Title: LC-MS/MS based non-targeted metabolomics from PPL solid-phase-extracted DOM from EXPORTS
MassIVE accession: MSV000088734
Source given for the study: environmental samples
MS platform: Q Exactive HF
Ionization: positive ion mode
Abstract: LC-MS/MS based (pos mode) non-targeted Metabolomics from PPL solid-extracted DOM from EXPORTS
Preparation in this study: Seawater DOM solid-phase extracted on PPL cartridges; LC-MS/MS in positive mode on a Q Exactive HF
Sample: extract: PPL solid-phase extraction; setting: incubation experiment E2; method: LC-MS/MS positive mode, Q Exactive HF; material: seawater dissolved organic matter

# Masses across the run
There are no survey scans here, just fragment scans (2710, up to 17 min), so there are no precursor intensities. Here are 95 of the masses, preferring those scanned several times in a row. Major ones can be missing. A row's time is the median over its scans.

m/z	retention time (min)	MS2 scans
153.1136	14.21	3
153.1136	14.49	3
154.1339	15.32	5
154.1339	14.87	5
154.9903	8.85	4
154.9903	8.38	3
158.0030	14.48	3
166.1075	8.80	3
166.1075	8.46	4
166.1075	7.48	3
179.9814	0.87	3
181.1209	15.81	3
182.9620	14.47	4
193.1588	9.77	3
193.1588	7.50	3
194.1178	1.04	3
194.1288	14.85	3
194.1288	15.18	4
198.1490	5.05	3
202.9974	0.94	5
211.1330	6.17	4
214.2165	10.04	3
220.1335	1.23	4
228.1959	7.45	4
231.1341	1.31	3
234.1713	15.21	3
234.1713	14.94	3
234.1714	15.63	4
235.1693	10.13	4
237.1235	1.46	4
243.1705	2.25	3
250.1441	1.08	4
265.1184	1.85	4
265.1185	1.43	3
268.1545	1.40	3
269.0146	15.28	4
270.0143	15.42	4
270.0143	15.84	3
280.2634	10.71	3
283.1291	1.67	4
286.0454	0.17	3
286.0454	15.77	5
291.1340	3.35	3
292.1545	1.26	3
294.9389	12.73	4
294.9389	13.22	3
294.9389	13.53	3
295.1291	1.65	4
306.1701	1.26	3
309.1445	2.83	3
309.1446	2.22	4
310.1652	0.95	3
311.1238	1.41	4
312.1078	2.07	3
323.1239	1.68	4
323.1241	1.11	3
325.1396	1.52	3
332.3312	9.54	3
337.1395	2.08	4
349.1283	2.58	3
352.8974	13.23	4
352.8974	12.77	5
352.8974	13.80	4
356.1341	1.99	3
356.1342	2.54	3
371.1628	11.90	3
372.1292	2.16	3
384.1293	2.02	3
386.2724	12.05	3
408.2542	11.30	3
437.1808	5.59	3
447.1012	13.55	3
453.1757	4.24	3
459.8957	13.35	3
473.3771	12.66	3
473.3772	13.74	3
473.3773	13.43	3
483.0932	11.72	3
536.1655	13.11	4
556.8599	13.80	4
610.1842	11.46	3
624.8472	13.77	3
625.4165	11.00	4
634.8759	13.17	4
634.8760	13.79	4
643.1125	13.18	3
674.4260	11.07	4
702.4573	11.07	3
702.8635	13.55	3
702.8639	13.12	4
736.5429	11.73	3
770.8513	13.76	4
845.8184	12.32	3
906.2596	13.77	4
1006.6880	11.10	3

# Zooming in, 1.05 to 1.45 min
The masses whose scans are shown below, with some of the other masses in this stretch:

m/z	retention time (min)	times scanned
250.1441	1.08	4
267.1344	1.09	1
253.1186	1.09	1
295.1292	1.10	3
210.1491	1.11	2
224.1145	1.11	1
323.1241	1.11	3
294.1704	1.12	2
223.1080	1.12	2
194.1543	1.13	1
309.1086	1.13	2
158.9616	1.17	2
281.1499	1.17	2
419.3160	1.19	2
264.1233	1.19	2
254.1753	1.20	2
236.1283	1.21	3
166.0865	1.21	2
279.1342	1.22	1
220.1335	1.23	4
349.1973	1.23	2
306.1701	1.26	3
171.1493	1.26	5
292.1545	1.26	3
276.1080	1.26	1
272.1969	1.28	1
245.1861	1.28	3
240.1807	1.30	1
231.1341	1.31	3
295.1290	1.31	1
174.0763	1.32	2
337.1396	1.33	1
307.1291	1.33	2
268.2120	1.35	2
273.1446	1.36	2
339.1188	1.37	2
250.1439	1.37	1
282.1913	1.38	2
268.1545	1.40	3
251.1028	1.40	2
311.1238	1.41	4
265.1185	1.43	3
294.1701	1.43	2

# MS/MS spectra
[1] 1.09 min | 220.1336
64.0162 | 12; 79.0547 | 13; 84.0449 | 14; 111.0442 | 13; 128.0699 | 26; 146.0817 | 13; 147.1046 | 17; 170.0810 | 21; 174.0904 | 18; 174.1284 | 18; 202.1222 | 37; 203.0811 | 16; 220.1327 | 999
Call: Likely formula C13H17NO2 ([M+H]+, ion C13H18NO2+).

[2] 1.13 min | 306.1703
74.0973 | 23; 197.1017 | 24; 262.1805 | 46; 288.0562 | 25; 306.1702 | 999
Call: Likely formula C17H23NO4 ([M+H]+, ion C17H24NO4+).
Peak formulas, by exact mass: m/z 306.1702 precursor | m/z 262.1805 C16H24NO2+ (loss of CO2) | m/z 74.0973 C4H12N+

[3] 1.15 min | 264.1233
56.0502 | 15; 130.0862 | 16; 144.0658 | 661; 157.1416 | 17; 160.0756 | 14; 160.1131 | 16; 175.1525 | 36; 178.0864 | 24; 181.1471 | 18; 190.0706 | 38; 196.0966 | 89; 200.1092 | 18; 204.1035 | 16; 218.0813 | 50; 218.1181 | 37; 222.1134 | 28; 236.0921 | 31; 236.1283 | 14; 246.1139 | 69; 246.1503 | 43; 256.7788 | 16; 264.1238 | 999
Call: Likely formula C14H17NO4 ([M+H]+, ion C14H18NO4+).
Peak formulas, by exact mass: m/z 264.1238 precursor | m/z 246.1139 C14H16NO3+ (loss of H2O) | m/z 236.0921 C12H14NO4+ (loss of C2H4) | m/z 222.1134 C12H16NO3+ (loss of C2H2O) | m/z 218.1181 C13H16NO2+ (loss of CH2O2) | m/z 218.0813 C12H12NO3+ (loss of C2H6O) | m/z 196.0966 C10H14NO3+ (loss of C4H4O) | m/z 144.0658 C6H10NO3+

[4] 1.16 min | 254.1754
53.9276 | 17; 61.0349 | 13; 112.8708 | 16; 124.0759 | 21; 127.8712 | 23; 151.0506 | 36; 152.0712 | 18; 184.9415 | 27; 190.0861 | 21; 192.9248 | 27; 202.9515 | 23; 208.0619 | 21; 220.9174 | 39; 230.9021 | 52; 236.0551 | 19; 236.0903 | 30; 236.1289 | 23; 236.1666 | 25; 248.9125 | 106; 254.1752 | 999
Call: Tentative composition C14H24NO3+. A better scan would help confirm this.

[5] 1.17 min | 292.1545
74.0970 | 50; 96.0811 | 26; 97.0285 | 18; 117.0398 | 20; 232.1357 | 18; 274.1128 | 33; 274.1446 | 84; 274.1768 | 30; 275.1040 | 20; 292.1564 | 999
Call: Tentative composition C16H22NO4+.
Possible structures for C16H21NO4 [M+H]+ (probability): 0.11 CC(=O)Oc1cccc(C2(O)CN3CCCCC3CO2)c1 | 0.89 not listed
Peak formulas, by exact mass: m/z 292.1564 precursor | m/z 274.1446 C16H20NO3+ (loss of H2O) | m/z 97.0285 C5H5O2+ | m/z 96.0811 C6H10N+ | m/z 74.0970 C4H12N+

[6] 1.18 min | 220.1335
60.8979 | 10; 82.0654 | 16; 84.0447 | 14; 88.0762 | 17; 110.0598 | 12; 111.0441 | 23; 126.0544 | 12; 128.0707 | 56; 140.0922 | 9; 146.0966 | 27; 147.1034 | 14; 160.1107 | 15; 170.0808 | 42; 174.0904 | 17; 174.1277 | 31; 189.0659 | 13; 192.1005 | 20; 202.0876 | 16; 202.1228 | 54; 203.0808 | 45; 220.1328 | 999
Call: Likely formula C13H17NO2 ([M+H]+, ion C13H18NO2+). A better scan would help confirm this.
Possible structures for C13H17NO2 [M+H]+ (probability): 0.17 Pethidinic acid, CN1CCC(C(=O)O)(c2ccccc2)CC1 | 0.83 not listed
Peak formulas, by exact mass: m/z 220.1328 precursor | m/z 202.1228 C13H16NO+ (loss of H2O) | m/z 174.1277 C12H16N+ (loss of CH2O2) | m/z 146.0966 C10H12N+ (loss of C3H6O2) | m/z 128.0707 C6H10NO2+ (loss of C7H8) | m/z 126.0544 C6H8NO2+ (loss of C7H10) | m/z 111.0441 C6H7O2+ | m/z 110.0598 C6H8NO+ | m/z 88.0762 C4H10NO+ | m/z 84.0447 C4H6NO+ | m/z 82.0654 C5H8N+

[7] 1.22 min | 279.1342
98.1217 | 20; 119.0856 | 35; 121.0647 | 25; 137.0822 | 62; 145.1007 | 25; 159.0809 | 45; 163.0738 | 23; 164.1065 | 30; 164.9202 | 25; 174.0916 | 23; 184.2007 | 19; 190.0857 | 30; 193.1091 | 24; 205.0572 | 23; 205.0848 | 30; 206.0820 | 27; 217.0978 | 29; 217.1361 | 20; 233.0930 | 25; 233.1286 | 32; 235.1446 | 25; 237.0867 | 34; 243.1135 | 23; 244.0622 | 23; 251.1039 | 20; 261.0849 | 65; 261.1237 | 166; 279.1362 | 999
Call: Likely formula C14H18N2O4 ([M+H]+, ion C14H19N2O4+). A better scan would help confirm this.
Peak formulas, by exact mass: m/z 279.1362 precursor | m/z 261.1237 C14H17N2O3+ (loss of H2O) | m/z 251.1039 C12H15N2O4+ (loss of C2H4) | m/z 243.1135 C14H15N2O2+ (loss of 2 H2O) | m/z 237.0867 C11H13N2O4+ (loss of C3H6) | m/z 235.1446 C13H19N2O2+ (loss of CO2) | m/z 233.1286 C13H17N2O2+ (loss of CH2O2) | m/z 233.0930 C12H13N2O3+ (loss of C2H6O) | m/z 217.0978 C12H13N2O2+ (loss of C2H6O2) | m/z 206.0820 C11H12NO3+ (loss of C3H7NO) | m/z 174.0916 C11H12NO+ | m/z 164.1065 C10H14NO+ | m/z 159.0809 C11H11O+ | m/z 145.1007 C11H13+ | m/z 137.0822 C5H13O4+ | m/z 121.0647 C8H9O+ | m/z 119.0856 C9H11+

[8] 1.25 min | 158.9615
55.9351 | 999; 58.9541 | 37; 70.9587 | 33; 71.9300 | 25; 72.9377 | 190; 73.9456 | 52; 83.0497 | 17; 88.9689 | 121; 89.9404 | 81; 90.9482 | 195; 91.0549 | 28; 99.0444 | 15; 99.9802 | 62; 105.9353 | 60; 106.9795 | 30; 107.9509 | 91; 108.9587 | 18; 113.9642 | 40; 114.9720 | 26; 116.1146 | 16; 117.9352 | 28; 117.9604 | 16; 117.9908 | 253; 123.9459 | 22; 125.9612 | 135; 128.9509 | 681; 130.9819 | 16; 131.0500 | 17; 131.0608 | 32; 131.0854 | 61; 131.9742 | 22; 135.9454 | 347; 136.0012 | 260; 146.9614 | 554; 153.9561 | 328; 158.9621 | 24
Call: Reads as salt cluster ion.

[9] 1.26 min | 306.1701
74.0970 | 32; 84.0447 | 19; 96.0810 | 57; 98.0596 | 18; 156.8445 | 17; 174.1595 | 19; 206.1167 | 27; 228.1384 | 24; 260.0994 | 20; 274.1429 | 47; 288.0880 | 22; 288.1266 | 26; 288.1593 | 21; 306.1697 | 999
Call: Likely formula C17H23NO4 ([M+H]+, ion C17H24NO4+).

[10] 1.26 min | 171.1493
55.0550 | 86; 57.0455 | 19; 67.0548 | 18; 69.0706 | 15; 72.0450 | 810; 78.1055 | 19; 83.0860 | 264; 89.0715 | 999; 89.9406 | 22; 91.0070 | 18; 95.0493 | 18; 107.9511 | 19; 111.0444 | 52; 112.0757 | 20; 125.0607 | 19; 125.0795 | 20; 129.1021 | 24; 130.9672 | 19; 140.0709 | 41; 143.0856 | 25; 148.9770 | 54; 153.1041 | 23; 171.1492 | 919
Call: Likely formula C9H18N2O ([M+H]+, ion C9H19N2O+).
Possible structures for C9H18N2O [M+H]+ (probability): 0.14 3-Cyclohexyl-1,1-dimethylurea, CN(C)C(=O)NC1CCCCC1 | 0.86 not listed
Peak formulas, by exact mass: m/z 171.1492 precursor | m/z 89.0715 C3H9N2O+ (loss of C6H10) | m/z 83.0860 C6H11+ (loss of C3H8N2O) | m/z 72.0450 C3H6NO+ (loss of C6H13N) | m/z 55.0550 C4H7+

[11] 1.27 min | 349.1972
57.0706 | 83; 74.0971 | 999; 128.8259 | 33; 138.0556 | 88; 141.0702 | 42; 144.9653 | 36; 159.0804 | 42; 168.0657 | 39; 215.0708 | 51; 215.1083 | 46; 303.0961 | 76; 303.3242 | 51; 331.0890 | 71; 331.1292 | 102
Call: Small ions: 138.0556 C7H8NO2+, 74.0971 C4H12N+. Formula candidates: C15H29N2O7+ 0.21. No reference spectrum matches.

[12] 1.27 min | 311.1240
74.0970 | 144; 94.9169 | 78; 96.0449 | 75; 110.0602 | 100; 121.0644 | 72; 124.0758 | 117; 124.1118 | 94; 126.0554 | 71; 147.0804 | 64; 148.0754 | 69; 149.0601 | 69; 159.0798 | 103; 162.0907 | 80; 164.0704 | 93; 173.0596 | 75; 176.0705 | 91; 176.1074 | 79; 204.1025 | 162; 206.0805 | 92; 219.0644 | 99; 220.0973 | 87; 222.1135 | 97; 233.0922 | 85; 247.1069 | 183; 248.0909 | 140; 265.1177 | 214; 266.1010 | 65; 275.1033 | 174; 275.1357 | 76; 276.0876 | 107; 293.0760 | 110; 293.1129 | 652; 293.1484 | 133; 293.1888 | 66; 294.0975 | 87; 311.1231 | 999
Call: Likely formula C14H18N2O6 ([M+H]+, ion C14H19N2O6+).

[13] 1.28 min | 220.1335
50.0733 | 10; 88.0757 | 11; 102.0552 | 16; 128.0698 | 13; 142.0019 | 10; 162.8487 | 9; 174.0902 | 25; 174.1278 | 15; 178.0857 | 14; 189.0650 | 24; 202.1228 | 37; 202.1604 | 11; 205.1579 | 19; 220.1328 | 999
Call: Tentative composition C13H18NO2+.

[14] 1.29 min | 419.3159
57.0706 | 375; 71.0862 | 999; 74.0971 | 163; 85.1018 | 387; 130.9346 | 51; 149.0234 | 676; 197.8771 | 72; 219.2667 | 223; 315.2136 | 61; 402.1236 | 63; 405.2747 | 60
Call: Likely formula C26H42O4 ([M+H]+, ion C26H43O4+).
Peak formulas, by exact mass: m/z 149.0234 C8H5O3+ | m/z 85.1018 C6H13+ | m/z 71.0862 C5H11+ | m/z 57.0706 C4H9+

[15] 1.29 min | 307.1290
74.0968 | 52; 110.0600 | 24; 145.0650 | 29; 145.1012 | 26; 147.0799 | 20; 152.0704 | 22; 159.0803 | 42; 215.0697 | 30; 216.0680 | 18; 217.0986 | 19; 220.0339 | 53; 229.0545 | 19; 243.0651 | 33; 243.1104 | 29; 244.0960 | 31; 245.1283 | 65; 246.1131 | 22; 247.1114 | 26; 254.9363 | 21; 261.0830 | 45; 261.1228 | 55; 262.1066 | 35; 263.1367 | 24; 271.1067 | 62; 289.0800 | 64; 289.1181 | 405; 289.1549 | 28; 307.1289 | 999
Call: The ion is C15H19N2O5+. A better scan would help confirm this.

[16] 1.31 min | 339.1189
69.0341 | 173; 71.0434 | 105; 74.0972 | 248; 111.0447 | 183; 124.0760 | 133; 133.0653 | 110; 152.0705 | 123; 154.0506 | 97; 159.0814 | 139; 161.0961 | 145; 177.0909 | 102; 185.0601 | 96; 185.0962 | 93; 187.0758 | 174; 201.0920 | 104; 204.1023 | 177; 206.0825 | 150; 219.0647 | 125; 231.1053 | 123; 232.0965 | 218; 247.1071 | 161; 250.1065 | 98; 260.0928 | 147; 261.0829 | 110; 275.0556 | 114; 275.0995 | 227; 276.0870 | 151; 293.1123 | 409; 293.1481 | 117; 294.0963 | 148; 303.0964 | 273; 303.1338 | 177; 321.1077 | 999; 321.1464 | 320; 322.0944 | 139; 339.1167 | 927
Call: Mass differences fit NH3 to 322.0944. Small ions: 161.0961 C11H13O+, 154.0506 C7H8NO3+, 124.0760 C7H10NO+, 111.0447 C6H7O2+, 74.0972 C4H12N+, 69.0341 C4H5O+. Formula: undetermined. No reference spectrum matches.

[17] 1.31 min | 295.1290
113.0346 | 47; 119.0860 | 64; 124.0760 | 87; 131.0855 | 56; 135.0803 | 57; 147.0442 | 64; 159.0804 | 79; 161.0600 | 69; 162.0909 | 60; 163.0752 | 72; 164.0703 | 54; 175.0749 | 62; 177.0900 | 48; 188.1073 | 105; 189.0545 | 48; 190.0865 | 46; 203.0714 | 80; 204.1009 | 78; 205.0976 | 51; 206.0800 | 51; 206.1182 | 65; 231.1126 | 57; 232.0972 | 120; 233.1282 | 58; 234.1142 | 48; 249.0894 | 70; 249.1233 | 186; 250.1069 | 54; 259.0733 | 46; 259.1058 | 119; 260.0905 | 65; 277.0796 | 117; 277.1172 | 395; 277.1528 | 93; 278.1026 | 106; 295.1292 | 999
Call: Likely formula C14H18N2O5 ([M+H]+, ion C14H19N2O5+). A better scan would help confirm this.
Peak formulas, by exact mass: m/z 295.1292 precursor | m/z 278.1026 C14H16NO5+ (loss of NH3) | m/z 249.1233 C13H17N2O3+ (loss of CH2O2) | m/z 233.1282 C13H17N2O2+ (loss of CH2O3) | m/z 232.0972 C13H14NO3+ (loss of CH5NO2) | m/z 231.1126 C13H15N2O2+ (loss of CH2O2 + H2O) | m/z 206.1182 C12H16NO2+ (loss of C2H3NO3) | m/z 205.0976 C11H13N2O2+ (loss of C3H6O3) | m/z 203.0714 C12H11O3+ (loss of C2H8N2O2) | m/z 190.0865 C11H12NO2+ | m/z 189.0545 C11H9O3+ | m/z 188.1073 C12H14NO+ | m/z 175.0749 C11H11O2+ | m/z 164.0703 C9H10NO2+ | m/z 163.0752 C10H11O2+ | m/z 162.0909 C10H12NO+ | m/z 161.0600 C10H9O2+ | m/z 159.0804 C11H11O+ | m/z 147.0442 C9H7O2+ | m/z 135.0803 C9H11O+ | m/z 131.0855 C10H11+ | m/z 124.0760 C7H10NO+ | m/z 119.0860 C9H11+ | m/z 113.0346 C4H5N2O2+

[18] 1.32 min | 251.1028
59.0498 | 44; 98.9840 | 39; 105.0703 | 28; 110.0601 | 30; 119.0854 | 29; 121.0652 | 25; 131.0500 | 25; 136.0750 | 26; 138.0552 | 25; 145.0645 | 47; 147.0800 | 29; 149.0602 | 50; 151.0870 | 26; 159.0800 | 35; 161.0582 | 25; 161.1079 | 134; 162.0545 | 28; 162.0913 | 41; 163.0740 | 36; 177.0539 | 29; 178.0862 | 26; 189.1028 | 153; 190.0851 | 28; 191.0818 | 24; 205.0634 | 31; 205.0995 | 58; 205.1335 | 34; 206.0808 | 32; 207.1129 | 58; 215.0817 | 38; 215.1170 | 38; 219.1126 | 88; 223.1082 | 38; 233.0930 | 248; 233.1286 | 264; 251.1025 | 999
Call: The ion is C12H15N2O4+. Possibly formed in the source.
Peak formulas, by exact mass: m/z 251.1025 precursor | m/z 233.0930 C12H13N2O3+ (loss of H2O) | m/z 223.1082 C11H15N2O3+ (loss of CO) | m/z 215.0817 C12H11N2O2+ (loss of 2 H2O) | m/z 207.1129 C11H15N2O2+ (loss of CO2) | m/z 191.0818 C10H11N2O2+ (loss of C2H4O2) | m/z 189.1028 C11H13N2O+ (loss of CH2O3) | m/z 178.0862 C10H12NO2+ (loss of C2H3NO2) | m/z 162.0913 C10H12NO+ (loss of C2H3NO3) | m/z 162.0545 C9H8NO2+ (loss of C3H7NO2) | m/z 161.1079 C10H13N2+ (loss of C2H2O4) | m/z 159.0800 C11H11O+ (loss of CH4N2O3) | m/z 151.0870 C8H11N2O+ | m/z 149.0602 C9H9O2+ | m/z 147.0800 C10H11O+ | m/z 145.0645 C10H9O+ | m/z 138.0552 C7H8NO2+ | m/z 131.0500 C9H7O+ | m/z 121.0652 C8H9O+ | m/z 119.0854 C9H11+ | m/z 110.0601 C6H8NO+ | m/z 105.0703 C8H9+ | m/z 59.0498 C3H7O+

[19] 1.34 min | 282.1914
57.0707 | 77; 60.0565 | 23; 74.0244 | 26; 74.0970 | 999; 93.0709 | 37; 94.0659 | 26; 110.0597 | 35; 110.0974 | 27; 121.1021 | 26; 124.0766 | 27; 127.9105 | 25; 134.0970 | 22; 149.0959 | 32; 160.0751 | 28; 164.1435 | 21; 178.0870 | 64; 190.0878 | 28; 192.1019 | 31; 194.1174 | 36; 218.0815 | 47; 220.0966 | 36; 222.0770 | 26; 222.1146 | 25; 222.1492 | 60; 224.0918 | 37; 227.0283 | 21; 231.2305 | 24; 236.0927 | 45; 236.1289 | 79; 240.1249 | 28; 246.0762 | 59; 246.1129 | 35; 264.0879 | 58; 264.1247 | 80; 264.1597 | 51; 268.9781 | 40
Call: Tentative composition C12H28NO6+. A better scan would help confirm this.
Peak formulas, by exact mass: m/z 74.0970 C4H12N+ | m/z 57.0707 C4H9+

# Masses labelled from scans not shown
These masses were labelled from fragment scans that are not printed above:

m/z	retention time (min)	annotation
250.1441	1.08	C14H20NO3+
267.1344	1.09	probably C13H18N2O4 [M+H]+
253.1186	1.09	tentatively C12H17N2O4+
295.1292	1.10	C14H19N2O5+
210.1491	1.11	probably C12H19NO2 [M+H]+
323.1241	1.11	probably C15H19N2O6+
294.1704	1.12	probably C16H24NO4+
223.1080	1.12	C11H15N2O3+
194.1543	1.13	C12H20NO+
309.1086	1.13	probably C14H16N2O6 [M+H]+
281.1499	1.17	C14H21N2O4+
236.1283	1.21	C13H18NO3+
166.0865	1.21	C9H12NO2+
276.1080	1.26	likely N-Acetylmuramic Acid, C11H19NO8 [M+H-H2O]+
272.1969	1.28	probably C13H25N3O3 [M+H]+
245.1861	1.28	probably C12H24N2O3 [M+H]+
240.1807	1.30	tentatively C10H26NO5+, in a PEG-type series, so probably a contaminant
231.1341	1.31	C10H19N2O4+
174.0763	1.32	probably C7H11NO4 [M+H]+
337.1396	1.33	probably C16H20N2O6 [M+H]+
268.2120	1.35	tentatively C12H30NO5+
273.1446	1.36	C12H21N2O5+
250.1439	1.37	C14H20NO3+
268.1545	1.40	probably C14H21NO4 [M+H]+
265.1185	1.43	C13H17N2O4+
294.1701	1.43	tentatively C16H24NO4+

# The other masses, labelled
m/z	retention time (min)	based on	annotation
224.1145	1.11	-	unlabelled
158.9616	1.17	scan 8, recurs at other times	probably a salt cluster ion (perhaps background, or a peak's tail)
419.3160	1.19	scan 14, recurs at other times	probably C26H42O4 [M+H]+ (perhaps background, or a peak's tail)
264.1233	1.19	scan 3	probably C14H17NO4 [M+H]+
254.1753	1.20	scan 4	tentatively C14H24NO3+
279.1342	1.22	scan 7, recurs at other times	probably C14H18N2O4 [M+H]+ (perhaps background, or a peak's tail)
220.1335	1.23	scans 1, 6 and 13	probably C13H17NO2 [M+H]+
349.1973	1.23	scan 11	unlabelled
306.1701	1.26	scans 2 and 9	probably C17H23NO4 [M+H]+
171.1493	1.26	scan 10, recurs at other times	probably C9H18N2O [M+H]+ (perhaps background, or a peak's tail)
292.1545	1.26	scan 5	tentatively C16H22NO4+
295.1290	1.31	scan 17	probably C14H18N2O5 [M+H]+
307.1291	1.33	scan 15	probably C15H19N2O5+
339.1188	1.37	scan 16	unlabelled
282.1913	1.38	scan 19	tentatively C12H28NO6+
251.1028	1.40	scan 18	probably C12H15N2O4+
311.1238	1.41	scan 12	probably C14H18N2O6 [M+H]+